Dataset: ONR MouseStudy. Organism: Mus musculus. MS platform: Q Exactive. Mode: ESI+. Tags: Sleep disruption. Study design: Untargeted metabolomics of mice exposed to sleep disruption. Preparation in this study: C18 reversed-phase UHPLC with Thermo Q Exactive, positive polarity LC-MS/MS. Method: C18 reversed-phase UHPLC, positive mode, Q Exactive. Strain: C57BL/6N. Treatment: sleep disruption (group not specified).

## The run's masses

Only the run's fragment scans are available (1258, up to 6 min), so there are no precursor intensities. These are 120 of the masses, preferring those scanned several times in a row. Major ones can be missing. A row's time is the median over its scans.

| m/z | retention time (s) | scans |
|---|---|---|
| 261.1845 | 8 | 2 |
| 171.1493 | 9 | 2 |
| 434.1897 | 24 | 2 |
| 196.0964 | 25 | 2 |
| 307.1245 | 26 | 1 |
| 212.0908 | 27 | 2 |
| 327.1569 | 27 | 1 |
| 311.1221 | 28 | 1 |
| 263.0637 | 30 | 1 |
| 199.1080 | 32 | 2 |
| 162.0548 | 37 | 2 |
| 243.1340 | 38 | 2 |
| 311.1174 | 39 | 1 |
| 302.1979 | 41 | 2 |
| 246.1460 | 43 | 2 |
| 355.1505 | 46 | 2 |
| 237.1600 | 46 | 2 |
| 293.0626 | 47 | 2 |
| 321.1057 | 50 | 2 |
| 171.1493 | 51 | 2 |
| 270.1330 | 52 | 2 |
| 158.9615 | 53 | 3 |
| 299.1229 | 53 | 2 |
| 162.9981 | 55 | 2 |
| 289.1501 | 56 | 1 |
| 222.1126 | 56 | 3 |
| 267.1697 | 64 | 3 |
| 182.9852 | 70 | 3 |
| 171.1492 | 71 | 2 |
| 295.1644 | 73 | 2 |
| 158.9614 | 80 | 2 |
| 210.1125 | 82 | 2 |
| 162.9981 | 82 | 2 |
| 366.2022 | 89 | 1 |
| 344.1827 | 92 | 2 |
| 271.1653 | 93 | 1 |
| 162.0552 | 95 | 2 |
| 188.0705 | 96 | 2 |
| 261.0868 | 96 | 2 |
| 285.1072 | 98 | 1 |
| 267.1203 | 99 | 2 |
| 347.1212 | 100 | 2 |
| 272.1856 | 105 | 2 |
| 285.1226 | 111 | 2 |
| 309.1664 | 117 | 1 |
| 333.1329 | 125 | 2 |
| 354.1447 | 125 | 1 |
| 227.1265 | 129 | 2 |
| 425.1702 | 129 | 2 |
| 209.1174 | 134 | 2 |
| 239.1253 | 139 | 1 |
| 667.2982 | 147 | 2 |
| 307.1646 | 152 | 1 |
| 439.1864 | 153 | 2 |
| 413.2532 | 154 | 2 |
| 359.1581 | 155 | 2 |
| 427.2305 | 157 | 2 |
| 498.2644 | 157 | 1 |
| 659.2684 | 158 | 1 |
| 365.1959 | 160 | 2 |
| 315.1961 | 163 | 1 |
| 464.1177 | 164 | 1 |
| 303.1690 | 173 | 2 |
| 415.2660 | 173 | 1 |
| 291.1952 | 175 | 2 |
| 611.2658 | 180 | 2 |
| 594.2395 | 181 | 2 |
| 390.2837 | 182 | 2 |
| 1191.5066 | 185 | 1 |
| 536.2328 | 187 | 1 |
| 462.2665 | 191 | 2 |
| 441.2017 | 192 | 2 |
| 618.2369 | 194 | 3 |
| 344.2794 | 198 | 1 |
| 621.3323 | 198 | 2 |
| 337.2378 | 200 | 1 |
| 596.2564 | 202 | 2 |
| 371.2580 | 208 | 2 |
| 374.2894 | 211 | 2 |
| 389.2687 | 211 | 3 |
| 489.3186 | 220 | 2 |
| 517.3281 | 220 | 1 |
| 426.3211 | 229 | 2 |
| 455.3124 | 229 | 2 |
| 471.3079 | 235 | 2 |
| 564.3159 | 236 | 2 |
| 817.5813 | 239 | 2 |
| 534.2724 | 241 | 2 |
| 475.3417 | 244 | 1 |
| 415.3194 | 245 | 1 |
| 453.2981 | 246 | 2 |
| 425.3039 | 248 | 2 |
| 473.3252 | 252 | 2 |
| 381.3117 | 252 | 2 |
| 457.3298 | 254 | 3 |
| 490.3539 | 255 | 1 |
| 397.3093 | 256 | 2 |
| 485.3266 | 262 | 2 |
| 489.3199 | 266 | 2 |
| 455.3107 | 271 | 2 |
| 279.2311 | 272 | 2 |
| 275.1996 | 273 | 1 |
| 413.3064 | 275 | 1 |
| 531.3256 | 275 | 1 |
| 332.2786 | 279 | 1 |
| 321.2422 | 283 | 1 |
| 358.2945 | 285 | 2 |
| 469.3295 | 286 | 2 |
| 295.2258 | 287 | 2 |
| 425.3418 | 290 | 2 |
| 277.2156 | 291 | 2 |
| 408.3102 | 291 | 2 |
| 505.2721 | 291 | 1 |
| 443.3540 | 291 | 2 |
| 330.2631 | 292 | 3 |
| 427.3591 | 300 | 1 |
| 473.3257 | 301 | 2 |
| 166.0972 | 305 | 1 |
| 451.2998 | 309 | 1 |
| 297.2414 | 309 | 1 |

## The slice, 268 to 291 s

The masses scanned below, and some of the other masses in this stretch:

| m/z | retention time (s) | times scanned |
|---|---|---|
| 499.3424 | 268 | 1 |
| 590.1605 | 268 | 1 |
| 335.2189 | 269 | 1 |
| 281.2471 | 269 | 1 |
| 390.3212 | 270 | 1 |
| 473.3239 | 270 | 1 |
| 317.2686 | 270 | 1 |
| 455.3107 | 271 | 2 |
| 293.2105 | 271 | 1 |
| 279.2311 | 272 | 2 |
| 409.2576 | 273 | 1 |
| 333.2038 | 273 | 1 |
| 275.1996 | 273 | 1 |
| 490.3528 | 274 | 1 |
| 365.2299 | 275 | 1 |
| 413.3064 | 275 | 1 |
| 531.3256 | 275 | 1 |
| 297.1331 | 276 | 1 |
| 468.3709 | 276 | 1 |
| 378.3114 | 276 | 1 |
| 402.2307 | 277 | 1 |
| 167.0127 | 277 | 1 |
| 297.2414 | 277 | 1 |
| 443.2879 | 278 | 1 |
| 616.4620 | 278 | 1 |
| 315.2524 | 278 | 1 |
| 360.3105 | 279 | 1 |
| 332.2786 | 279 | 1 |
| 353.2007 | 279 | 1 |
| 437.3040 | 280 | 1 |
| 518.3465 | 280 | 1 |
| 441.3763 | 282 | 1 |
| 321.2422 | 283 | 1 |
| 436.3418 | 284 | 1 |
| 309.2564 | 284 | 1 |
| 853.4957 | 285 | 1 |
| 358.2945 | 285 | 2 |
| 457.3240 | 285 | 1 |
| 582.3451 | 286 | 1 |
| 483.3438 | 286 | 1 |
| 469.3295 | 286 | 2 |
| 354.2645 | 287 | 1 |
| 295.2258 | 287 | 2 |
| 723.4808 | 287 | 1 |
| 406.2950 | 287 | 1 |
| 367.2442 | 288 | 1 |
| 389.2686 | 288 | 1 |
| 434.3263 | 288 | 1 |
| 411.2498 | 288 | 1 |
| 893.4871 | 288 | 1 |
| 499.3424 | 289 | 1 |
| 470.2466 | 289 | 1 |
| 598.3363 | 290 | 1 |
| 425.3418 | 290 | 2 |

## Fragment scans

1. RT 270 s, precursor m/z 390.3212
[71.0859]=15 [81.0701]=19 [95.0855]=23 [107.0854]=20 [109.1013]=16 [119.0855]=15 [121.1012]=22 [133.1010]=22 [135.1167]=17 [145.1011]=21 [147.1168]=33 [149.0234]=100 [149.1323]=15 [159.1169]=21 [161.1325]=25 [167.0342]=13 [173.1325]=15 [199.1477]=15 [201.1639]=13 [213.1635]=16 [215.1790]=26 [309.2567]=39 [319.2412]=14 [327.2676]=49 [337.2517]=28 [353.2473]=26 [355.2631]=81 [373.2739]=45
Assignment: Ion formula C21H44NO5+; adduct and structure open. A better scan would help confirm this.

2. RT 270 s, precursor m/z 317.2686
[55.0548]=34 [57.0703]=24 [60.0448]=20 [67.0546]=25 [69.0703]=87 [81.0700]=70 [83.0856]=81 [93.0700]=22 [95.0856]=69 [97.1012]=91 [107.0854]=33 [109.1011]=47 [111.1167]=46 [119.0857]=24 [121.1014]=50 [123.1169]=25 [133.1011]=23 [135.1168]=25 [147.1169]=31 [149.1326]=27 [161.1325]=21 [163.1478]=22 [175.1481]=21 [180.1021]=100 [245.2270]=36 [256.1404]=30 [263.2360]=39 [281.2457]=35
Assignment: Ion formula C18H37O4+; adduct and structure open. Confidence 1.00. Likely class: Fatty Acyls.
Annotated peaks:
- 281.2457 C18H33O2+ (loss of 2 H2O)
- 263.2360 C18H31O+ (loss of 3 H2O)
- 245.2270 C18H29+
- 163.1478 C12H19+
- 161.1325 C12H17+
- 149.1326 C11H17+
- 147.1169 C11H15+
- 135.1168 C10H15+
- 133.1011 C10H13+
- 123.1169 C9H15+
- 119.0857 C9H11+
- 111.1167 C8H15+
- 109.1011 C8H13+
- 107.0854 C8H11+
- 97.1012 C7H13+
- 95.0856 C7H11+
- 93.0700 C7H9+
- 83.0856 C6H11+
- 81.0700 C6H9+
- 69.0703 C5H9+
- 67.0546 C5H7+
- 57.0703 C4H9+
- 55.0548 C4H7+

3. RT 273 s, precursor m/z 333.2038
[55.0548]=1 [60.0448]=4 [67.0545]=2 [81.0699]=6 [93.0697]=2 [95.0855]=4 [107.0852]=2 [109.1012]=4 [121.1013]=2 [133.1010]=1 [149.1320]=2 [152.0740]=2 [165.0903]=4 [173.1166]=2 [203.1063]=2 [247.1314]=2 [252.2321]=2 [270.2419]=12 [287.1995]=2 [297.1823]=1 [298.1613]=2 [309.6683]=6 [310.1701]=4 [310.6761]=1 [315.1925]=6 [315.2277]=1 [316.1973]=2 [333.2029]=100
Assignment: Neutral losses: H2O to 315.1925, 2 H2O to 297.1823, CH2O2 to 287.1995. Low-mass fragments fit 149.1320 C11H17+, 133.1010 C10H13+, 109.1012 C8H13+, 107.0852 C8H11+, 95.0855 C7H11+, 93.0697 C7H9+, 81.0699 C6H9+, 67.0545 C5H7+, 60.0448 C2H6NO+, 55.0548 C4H7+.

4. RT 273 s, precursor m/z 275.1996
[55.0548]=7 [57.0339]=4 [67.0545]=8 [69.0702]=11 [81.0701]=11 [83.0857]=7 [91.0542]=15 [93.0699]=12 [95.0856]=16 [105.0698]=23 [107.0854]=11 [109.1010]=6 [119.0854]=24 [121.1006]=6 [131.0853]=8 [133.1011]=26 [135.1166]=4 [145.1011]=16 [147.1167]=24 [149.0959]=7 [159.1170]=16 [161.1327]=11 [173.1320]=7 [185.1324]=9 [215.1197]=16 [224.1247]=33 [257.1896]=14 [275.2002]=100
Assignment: Ion formula C18H27O2+; adduct and structure open. Confidence 1.00.
Annotated peaks:
- 275.2002 precursor
- 257.1896 C18H25O+ (loss of H2O)
- 185.1324 C14H17+ (loss of C4H10O2)
- 173.1320 C13H17+
- 161.1327 C12H17+
- 159.1170 C12H15+
- 149.0959 C10H13O+
- 147.1167 C11H15+
- 145.1011 C11H13+
- 135.1166 C10H15+
- 133.1011 C10H13+
- 131.0853 C10H11+
- 119.0854 C9H11+
- 109.1010 C8H13+
- 107.0854 C8H11+
- 105.0698 C8H9+
- 95.0856 C7H11+
- 93.0699 C7H9+
- 91.0542 C7H7+
- 83.0857 C6H11+
- 81.0701 C6H9+
- 69.0702 C5H9+
- 67.0545 C5H7+
- 57.0339 C3H5O+
- 55.0548 C4H7+

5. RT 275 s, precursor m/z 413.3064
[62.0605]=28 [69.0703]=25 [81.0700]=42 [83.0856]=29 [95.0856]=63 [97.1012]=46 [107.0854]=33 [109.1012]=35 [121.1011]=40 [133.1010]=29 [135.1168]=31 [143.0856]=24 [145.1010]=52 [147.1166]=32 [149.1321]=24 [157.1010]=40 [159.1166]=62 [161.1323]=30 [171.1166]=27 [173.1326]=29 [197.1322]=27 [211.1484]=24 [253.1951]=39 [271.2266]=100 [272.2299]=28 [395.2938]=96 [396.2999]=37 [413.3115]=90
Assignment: Low-mass fragments fit 173.1326 C13H17+, 171.1166 C13H15+, 161.1323 C12H17+, 159.1166 C12H15+, 157.1010 C12H13+, 149.1321 C11H17+, 147.1166 C11H15+, 145.1010 C11H13+, 143.0856 C11H11+, 135.1168 C10H15+, 133.1010 C10H13+, 109.1012 C8H13+, 107.0854 C8H11+, 97.1012 C7H13+, 95.0856 C7H11+, 83.0856 C6H11+, 81.0700 C6H9+, 69.0703 C5H9+, 62.0605 C2H8NO+.

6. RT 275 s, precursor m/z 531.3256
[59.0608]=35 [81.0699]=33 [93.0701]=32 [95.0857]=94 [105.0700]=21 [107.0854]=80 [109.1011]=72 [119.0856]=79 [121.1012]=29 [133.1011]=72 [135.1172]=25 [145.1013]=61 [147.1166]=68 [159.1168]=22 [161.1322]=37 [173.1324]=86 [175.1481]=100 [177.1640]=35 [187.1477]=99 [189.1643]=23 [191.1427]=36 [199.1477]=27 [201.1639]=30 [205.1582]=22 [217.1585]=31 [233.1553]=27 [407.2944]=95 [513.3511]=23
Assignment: Low-mass fragments fit 173.1324 C13H17+, 161.1322 C12H17+, 159.1168 C12H15+, 147.1166 C11H15+, 145.1013 C11H13+, 135.1172 C10H15+, 133.1011 C10H13+, 119.0856 C9H11+, 109.1011 C8H13+, 107.0854 C8H11+, 105.0700 C8H9+, 95.0857 C7H11+, 93.0701 C7H9+, 81.0699 C6H9+, 59.0608 C2H7N2+. Ranked ion formulas (unconfirmed): C30H47N2O4S+ 0.10.

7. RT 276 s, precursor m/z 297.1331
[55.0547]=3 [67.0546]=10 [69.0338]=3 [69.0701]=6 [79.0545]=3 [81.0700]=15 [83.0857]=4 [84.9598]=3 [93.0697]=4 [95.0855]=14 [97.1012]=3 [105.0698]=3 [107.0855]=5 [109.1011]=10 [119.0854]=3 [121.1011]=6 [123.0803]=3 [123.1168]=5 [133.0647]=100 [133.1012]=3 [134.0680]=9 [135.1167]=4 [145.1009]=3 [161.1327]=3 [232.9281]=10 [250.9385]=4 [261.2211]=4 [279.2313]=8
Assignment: Ion C15H21O6+, likely [M+H]+ of C15H20O6; structure open. Confidence 0.73.
Annotated peaks:
- 133.0647 C9H9O+
- 123.1168 C9H15+
- 109.1011 C8H13+
- 107.0855 C8H11+
- 95.0855 C7H11+
- 93.0697 C7H9+
- 81.0700 C6H9+
- 69.0701 C5H9+
- 67.0546 C5H7+

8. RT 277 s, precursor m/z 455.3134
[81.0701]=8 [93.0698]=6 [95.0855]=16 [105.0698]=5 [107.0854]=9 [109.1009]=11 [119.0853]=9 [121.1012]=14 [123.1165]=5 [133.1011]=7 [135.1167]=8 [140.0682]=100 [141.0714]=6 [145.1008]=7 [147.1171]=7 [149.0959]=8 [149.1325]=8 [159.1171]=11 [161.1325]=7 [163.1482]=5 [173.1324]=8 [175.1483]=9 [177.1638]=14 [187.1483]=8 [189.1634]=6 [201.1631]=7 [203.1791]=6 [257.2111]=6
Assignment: Ion formula C29H43O4+; adduct and structure open. Much of the strong signal is not assigned to this ion.

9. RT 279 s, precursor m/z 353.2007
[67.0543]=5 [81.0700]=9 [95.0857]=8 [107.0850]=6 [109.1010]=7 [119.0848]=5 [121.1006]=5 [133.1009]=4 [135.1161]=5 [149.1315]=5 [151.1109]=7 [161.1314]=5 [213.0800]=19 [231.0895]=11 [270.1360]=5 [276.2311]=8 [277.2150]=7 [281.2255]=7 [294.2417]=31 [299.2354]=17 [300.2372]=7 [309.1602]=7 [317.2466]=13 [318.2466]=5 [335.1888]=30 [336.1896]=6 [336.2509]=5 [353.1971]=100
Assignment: Low-mass fragments fit 135.1161 C10H15+, 133.1009 C10H13+, 119.0848 C9H11+, 109.1010 C8H13+, 107.0850 C8H11+, 95.0857 C7H11+, 81.0700 C6H9+, 67.0543 C5H7+.

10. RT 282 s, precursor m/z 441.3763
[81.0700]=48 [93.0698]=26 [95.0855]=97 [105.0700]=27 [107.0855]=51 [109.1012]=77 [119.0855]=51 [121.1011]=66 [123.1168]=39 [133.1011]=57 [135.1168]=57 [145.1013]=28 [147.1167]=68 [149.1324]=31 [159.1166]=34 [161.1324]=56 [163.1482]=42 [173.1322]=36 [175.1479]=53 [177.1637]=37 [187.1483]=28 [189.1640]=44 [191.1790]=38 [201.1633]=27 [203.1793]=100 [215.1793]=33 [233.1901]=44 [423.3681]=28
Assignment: Neutral losses: H2O to 423.3681. Low-mass fragments fit 173.1322 C13H17+, 163.1482 C12H19+, 161.1324 C12H17+, 159.1166 C12H15+, 149.1324 C11H17+, 147.1167 C11H15+, 145.1013 C11H13+, 135.1168 C10H15+, 133.1011 C10H13+, 123.1168 C9H15+, 119.0855 C9H11+, 109.1012 C8H13+, 107.0855 C8H11+, 105.0700 C8H9+, 95.0855 C7H11+, 93.0698 C7H9+, 81.0700 C6H9+. Ranked ion formulas (unconfirmed): C27H53O2S+ 0.46.

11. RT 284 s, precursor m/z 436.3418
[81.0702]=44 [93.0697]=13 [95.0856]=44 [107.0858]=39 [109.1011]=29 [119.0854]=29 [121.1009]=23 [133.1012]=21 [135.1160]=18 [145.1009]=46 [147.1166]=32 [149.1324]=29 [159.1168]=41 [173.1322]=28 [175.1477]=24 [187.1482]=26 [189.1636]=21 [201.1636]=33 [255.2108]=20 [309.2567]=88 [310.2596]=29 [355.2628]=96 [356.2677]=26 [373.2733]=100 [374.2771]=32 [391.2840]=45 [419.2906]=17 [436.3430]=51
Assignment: Ion formula C26H46NO4+; adduct and structure open. Confidence 0.91. Likely class: Steroids and steroid derivatives.
Annotated peaks:
- 436.3430 precursor
- 391.2840 C24H39O4+ (loss of C2H7N)
- 373.2733 C24H37O3+
- 355.2628 C24H35O2+
- 309.2567 C23H33+
- 201.1636 C15H21+
- 189.1636 C14H21+
- 187.1482 C14H19+
- 175.1477 C13H19+
- 173.1322 C13H17+
- 159.1168 C12H15+
- 149.1324 C11H17+
- 147.1166 C11H15+
- 145.1009 C11H13+
- 135.1160 C10H15+
- 133.1012 C10H13+
- 119.0854 C9H11+
- 109.1011 C8H13+
- 107.0858 C8H11+
- 95.0856 C7H11+
- 93.0697 C7H9+
- 81.0702 C6H9+

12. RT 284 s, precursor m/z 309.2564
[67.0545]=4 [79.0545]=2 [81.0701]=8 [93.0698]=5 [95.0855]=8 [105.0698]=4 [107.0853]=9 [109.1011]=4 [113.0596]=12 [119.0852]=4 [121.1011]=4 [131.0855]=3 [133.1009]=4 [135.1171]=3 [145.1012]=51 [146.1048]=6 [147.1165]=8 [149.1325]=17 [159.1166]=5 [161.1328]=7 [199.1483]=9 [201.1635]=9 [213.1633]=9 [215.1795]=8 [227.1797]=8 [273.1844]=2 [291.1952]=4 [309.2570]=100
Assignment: Ion formula C23H33+; adduct and structure open. May be an in-source fragment. Confidence 0.98.
Annotated peaks:
- 309.2570 precursor
- 227.1797 C17H23+ (loss of C6H10)
- 215.1795 C16H23+ (loss of C7H10)
- 213.1633 C16H21+ (loss of C7H12)
- 201.1635 C15H21+
- 199.1483 C15H19+
- 161.1328 C12H17+
- 159.1166 C12H15+
- 149.1325 C11H17+
- 147.1165 C11H15+
- 145.1012 C11H13+
- 135.1171 C10H15+
- 133.1009 C10H13+
- 131.0855 C10H11+
- 119.0852 C9H11+
- 109.1011 C8H13+
- 107.0853 C8H11+
- 105.0698 C8H9+
- 95.0855 C7H11+
- 93.0698 C7H9+
- 81.0701 C6H9+
- 67.0545 C5H7+

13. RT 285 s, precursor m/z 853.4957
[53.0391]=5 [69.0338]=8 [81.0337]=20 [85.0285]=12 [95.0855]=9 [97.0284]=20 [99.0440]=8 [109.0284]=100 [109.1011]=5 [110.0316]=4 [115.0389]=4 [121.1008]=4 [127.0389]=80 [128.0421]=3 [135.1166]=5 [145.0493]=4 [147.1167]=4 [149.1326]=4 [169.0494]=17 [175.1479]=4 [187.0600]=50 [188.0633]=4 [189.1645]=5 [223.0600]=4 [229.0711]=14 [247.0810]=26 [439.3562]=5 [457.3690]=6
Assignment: Ion C45H73O15+, likely [M+H]+ of C45H72O15; structure open. Confidence 0.96.
Annotated peaks:
- 457.3690 C30H49O3+
- 439.3562 C30H47O2+
- 247.0810 C10H15O7+
- 229.0711 C10H13O6+
- 223.0600 C11H11O5+
- 189.1645 C14H21+
- 187.0600 C8H11O5+
- 175.1479 C13H19+
- 169.0494 C8H9O4+
- 145.0493 C6H9O4+
- 135.1166 C10H15+
- 127.0389 C6H7O3+
- 115.0389 C5H7O3+
- 109.1011 C8H13+
- 109.0284 C6H5O2+
- 99.0440 C5H7O2+
- 97.0284 C5H5O2+
- 95.0855 C7H11+
- 85.0285 C4H5O2+
- 81.0337 C5H5O+
- 69.0338 C4H5O+
- 53.0391 C4H5+

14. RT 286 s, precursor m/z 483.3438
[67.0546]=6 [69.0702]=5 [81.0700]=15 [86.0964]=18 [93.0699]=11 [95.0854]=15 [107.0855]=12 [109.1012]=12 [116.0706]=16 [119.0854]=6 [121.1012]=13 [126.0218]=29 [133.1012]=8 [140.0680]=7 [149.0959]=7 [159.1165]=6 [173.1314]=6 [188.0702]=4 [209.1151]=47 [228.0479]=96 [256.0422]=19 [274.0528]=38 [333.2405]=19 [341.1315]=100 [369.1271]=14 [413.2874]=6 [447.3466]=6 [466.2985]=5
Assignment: Low-mass fragments fit 159.1165 C12H15+, 133.1012 C10H13+, 119.0854 C9H11+, 116.0706 C5H10NO2+, 109.1012 C8H13+, 107.0855 C8H11+, 95.0854 C7H11+, 93.0699 C7H9+, 86.0964 C5H12N+, 81.0700 C6H9+, 69.0702 C5H9+, 67.0546 C5H7+. Commonly read as 86.0964 (leucine or isoleucine immonium), though other structures fit.

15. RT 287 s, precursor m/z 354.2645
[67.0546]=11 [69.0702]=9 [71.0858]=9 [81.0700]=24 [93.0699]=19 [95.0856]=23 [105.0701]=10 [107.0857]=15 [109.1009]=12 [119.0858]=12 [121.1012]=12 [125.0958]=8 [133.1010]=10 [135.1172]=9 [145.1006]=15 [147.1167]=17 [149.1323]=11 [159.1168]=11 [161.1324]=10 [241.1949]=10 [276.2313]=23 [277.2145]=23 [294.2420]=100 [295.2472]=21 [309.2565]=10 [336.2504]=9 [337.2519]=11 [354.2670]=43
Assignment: Ion formula C20H36NO4+; adduct and structure open. Confidence 1.00.
Annotated peaks:
- 354.2670 precursor
- 294.2420 C18H32NO2+ (loss of C2H4O2)
- 277.2145 C18H29O2+ (loss of C2H7NO2)
- 276.2313 C18H30NO+ (loss of C2H6O3)
- 241.1949 C18H25+
- 161.1324 C12H17+
- 159.1168 C12H15+
- 149.1323 C11H17+
- 147.1167 C11H15+
- 145.1006 C11H13+
- 135.1172 C10H15+
- 133.1010 C10H13+
- 125.0958 C8H13O+
- 119.0858 C9H11+
- 109.1009 C8H13+
- 107.0857 C8H11+
- 105.0701 C8H9+
- 95.0856 C7H11+
- 93.0699 C7H9+
- 81.0700 C6H9+
- 71.0858 C5H11+
- 69.0702 C5H9+
- 67.0546 C5H7+

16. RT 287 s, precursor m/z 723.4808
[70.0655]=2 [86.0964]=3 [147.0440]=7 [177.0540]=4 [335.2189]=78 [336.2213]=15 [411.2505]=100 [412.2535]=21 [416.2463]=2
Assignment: Ranked ion formulas (unconfirmed): C34H74N2NaO8P2+ 0.10.

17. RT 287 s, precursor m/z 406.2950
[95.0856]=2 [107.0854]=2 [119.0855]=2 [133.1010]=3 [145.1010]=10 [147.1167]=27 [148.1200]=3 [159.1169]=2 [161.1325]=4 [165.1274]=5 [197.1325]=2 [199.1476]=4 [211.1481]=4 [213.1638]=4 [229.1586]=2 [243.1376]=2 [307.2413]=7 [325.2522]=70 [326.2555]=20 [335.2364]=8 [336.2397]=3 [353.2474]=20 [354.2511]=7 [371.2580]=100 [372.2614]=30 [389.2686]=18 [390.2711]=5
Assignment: Ion C24H40NO4+, likely [M+NH4]+ of C24H36O4; structure open. Confidence 0.98. Likely class: Steroids and steroid derivatives.
Ranked candidates for C24H36O4 [M+NH4]+:
- 3,12-Diketocholanic acid, CC(CCC(=O)O)C1CCC2C3CCC4CC(=O)CCC4(C)C3CC(=O)C12C, p=0.45
- 3,7-Diketocholanic acid, CC(CCC(=O)O)C1CCC2C3C(=O)CC4CC(=O)CCC4(C)C3CCC12C, p=0.07
- something else, p=0.48
Annotated peaks:
- 389.2686 C24H37O4+ (loss of NH3)
- 371.2580 C24H35O3+ (loss of H2O + NH3)
- 353.2474 C24H33O2+ (loss of 2 H2O + NH3)
- 335.2364 C24H31O+
- 325.2522 C23H33O+
- 307.2413 C23H31+
- 199.1476 C15H19+
- 165.1274 C11H17O+
- 161.1325 C12H17+
- 147.1167 C11H15+
- 145.1010 C11H13+

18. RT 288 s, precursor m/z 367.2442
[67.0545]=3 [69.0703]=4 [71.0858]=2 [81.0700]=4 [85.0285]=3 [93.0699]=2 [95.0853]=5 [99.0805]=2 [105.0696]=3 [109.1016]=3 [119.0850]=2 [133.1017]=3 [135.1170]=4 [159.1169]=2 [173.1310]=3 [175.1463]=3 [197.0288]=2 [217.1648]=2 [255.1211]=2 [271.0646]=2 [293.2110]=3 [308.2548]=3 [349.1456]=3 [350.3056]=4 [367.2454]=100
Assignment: Tentative composition C19H36NaO5+. A better scan would help confirm this. Confidence 0.82.
Annotated peaks:
- 367.2454 precursor
- 293.2110 C18H29O3+
- 255.1211 C11H20NaO5+
- 159.1169 C12H15+
- 135.1170 C10H15+
- 133.1017 C10H13+
- 119.0850 C9H11+
- 109.1016 C8H13+
- 105.0696 C8H9+
- 99.0805 C6H11O+
- 95.0853 C7H11+
- 93.0699 C7H9+
- 85.0285 C4H5O2+
- 81.0700 C6H9+
- 71.0858 C5H11+
- 69.0703 C5H9+
- 67.0545 C5H7+

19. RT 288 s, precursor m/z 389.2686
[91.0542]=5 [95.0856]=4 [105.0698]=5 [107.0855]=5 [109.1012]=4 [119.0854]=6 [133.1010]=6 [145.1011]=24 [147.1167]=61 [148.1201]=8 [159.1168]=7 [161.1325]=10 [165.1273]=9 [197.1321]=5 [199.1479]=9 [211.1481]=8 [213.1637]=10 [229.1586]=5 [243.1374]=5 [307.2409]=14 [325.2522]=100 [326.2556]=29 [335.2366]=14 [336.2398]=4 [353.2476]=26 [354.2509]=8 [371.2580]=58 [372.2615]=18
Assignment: Elutes with scan 17, and the two masses fit one molecule, C24H36O4, as [M+NH4]+ there and [M+H]+ here. So this ion is probably C24H37O4+.
Annotated peaks:
- 371.2580 C24H35O3+ (loss of H2O)
- 353.2476 C24H33O2+ (loss of 2 H2O)
- 335.2366 C24H31O+ (loss of 3 H2O)
- 325.2522 C23H33O+ (loss of CH2O2 + H2O)
- 307.2409 C23H31+
- 243.1374 C16H19O2+
- 229.1586 C16H21O+
- 213.1637 C16H21+
- 211.1481 C16H19+
- 199.1479 C15H19+
- 197.1321 C15H17+
- 165.1273 C11H17O+
- 161.1325 C12H17+
- 159.1168 C12H15+
- 147.1167 C11H15+
- 145.1011 C11H13+
- 133.1010 C10H13+
- 119.0854 C9H11+
- 109.1012 C8H13+
- 107.0855 C8H11+
- 105.0698 C8H9+
- 95.0856 C7H11+
- 91.0542 C7H7+

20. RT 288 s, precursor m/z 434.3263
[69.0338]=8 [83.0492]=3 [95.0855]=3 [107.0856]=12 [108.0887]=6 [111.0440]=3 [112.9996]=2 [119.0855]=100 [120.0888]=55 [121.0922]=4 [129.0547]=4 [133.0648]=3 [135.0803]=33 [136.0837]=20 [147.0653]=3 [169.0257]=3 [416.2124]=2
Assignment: Ion formula C26H44NO4+; adduct and structure open. A better scan would help confirm this. Confidence 0.91.
Annotated peaks:
- 135.0803 C9H11O+
- 129.0547 C6H9O3+
- 119.0855 C9H11+
- 107.0856 C8H11+
- 69.0338 C4H5O+

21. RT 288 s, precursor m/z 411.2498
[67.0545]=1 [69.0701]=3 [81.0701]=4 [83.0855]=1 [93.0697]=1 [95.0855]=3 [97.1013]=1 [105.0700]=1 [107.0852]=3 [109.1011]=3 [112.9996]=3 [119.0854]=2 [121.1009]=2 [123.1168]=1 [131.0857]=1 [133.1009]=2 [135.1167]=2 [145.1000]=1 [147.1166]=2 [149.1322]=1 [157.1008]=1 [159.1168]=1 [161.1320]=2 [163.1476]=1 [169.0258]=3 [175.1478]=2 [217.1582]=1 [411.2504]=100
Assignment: Appears at about the same time as scan 17, and the two masses fit one molecule, C24H36O4, as [M+NH4]+ there and [M+Na]+ here. Without that clue: Low-mass fragments fit 163.1476 C12H19+, 161.1320 C12H17+, 159.1168 C12H15+, 157.1008 C12H13+, 149.1322 C11H17+, 147.1166 C11H15+, 135.1167 C10H15+, 133.1009 C10H13+, 131.0857 C10H11+, 123.1168 C9H15+, 119.0854 C9H11+, 109.1011 C8H13+, 107.0852 C8H11+, 105.0700 C8H9+, 97.1013 C7H13+, 95.0855 C7H11+, 93.0697 C7H9+, 83.0855 C6H11+, 81.0701 C6H9+, 69.0701 C5H9+, 67.0545 C5H7+.

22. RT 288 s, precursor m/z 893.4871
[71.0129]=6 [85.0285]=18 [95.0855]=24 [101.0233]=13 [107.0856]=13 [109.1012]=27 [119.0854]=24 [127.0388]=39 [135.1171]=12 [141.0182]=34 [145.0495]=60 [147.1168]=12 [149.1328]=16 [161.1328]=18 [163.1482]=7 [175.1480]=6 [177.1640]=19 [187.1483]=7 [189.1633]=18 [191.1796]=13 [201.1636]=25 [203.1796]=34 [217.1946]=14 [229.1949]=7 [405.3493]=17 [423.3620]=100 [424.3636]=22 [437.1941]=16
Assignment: Tentative composition C47H73O16+. Confidence 0.72.
Annotated peaks:
- 437.1941 C26H29O6+
- 423.3620 C30H47O+
- 405.3493 C30H45+
- 229.1949 C17H25+
- 217.1946 C16H25+
- 203.1796 C15H23+
- 201.1636 C15H21+
- 191.1796 C14H23+
- 189.1633 C14H21+
- 187.1483 C14H19+
- 177.1640 C13H21+
- 175.1480 C13H19+
- 163.1482 C12H19+
- 161.1328 C12H17+
- 149.1328 C11H17+
- 147.1168 C11H15+
- 145.0495 C6H9O4+
- 141.0182 C6H5O4+
- 135.1171 C10H15+
- 127.0388 C6H7O3+
- 119.0854 C9H11+
- 109.1012 C8H13+
- 107.0856 C8H11+
- 101.0233 C4H5O3+
- 95.0855 C7H11+
- 85.0285 C4H5O2+
- 71.0129 C3H3O2+

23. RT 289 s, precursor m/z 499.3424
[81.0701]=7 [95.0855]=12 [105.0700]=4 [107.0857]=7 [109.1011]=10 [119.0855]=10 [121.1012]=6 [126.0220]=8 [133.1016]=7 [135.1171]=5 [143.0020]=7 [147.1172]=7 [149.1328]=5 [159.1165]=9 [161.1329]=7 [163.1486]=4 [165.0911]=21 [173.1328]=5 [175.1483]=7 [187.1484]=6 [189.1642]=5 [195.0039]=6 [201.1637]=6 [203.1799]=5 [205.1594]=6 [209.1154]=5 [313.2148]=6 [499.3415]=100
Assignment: Low-mass fragments fit 173.1328 C13H17+, 163.1486 C12H19+, 161.1329 C12H17+, 159.1165 C12H15+, 149.1328 C11H17+, 147.1172 C11H15+, 135.1171 C10H15+, 133.1016 C10H13+, 119.0855 C9H11+, 109.1011 C8H13+, 107.0857 C8H11+, 105.0700 C8H9+, 95.0855 C7H11+, 81.0701 C6H9+.

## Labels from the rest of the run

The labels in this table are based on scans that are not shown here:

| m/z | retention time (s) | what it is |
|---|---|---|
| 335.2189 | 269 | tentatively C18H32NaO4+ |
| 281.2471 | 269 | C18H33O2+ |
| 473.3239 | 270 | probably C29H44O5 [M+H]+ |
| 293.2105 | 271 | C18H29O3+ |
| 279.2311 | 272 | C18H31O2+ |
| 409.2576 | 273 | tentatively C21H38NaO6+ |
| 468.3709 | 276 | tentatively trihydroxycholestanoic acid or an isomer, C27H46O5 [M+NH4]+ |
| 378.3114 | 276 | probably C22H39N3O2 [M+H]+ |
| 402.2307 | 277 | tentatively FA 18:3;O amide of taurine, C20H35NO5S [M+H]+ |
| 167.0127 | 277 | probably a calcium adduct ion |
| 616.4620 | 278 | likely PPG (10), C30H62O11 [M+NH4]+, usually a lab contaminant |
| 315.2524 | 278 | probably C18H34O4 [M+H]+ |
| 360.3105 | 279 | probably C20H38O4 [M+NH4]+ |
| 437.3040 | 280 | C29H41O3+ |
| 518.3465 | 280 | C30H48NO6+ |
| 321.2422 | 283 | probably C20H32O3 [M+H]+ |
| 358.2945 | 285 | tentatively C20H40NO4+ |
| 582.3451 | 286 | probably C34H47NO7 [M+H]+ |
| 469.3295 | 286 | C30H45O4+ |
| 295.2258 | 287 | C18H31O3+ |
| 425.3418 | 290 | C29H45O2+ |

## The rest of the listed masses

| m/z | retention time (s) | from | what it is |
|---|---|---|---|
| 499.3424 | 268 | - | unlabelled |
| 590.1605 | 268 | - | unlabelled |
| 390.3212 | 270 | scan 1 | probably C21H44NO5+ |
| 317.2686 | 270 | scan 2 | C18H37O4+ |
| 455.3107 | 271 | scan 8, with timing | probably [M+H-H2O]+ of the molecule that gives 473.3239 (C29H44O5) |
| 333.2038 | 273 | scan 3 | unlabelled |
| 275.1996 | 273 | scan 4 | C18H27O2+ |
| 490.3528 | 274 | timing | probably [M+NH4]+ of the molecule that gives 473.3239 (C29H44O5) |
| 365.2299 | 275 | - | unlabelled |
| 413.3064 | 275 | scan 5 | unlabelled |
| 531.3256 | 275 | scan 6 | unlabelled |
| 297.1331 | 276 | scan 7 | probably C15H20O6 [M+H]+ |
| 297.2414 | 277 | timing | probably [M+H-H2O]+ of the molecule that gives 315.2524 (C18H34O4) |
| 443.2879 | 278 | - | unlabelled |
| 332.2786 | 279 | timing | probably [M+NH4]+ of the molecule that gives 315.2524 (C18H34O4) |
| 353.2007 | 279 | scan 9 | unlabelled |
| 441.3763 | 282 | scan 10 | unlabelled |
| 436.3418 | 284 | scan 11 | C26H46NO4+ |
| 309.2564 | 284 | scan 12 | probably C23H33+ |
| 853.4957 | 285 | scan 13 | probably C45H72O15 [M+H]+ |
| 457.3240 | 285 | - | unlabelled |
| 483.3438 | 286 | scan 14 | unlabelled |
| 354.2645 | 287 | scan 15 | C20H36NO4+ |
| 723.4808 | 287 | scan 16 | unlabelled |
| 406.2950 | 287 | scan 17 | probably C24H36O4 [M+NH4]+ |
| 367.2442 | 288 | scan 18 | tentatively C19H36NaO5+ |
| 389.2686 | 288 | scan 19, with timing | probably [M+H]+ of the molecule that gives 406.2950 (C24H36O4) |
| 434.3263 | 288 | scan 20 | probably C26H44NO4+ |
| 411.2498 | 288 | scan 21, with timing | probably [M+Na]+ of the molecule that gives 406.2950 (C24H36O4) |
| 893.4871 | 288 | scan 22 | tentatively C47H73O16+ |
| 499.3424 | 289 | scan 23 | unlabelled |
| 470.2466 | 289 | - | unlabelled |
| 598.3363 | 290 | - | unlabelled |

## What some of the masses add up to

- At 270 s, 3 masses probably come from one molecule, C29H44O5: 473.3239 [M+H]+, 490.3528 [M+NH4]+ and 455.3107 [M+H-H2O]+.
- At 278 s, 3 masses probably come from one molecule, C18H34O4: 315.2524 [M+H]+, 332.2786 [M+NH4]+ and 297.2414 [M+H-H2O]+.
- At 287 s, 3 masses probably come from one molecule, C24H36O4: 406.2950 [M+NH4]+, 389.2686 [M+H]+ and 411.2498 [M+Na]+.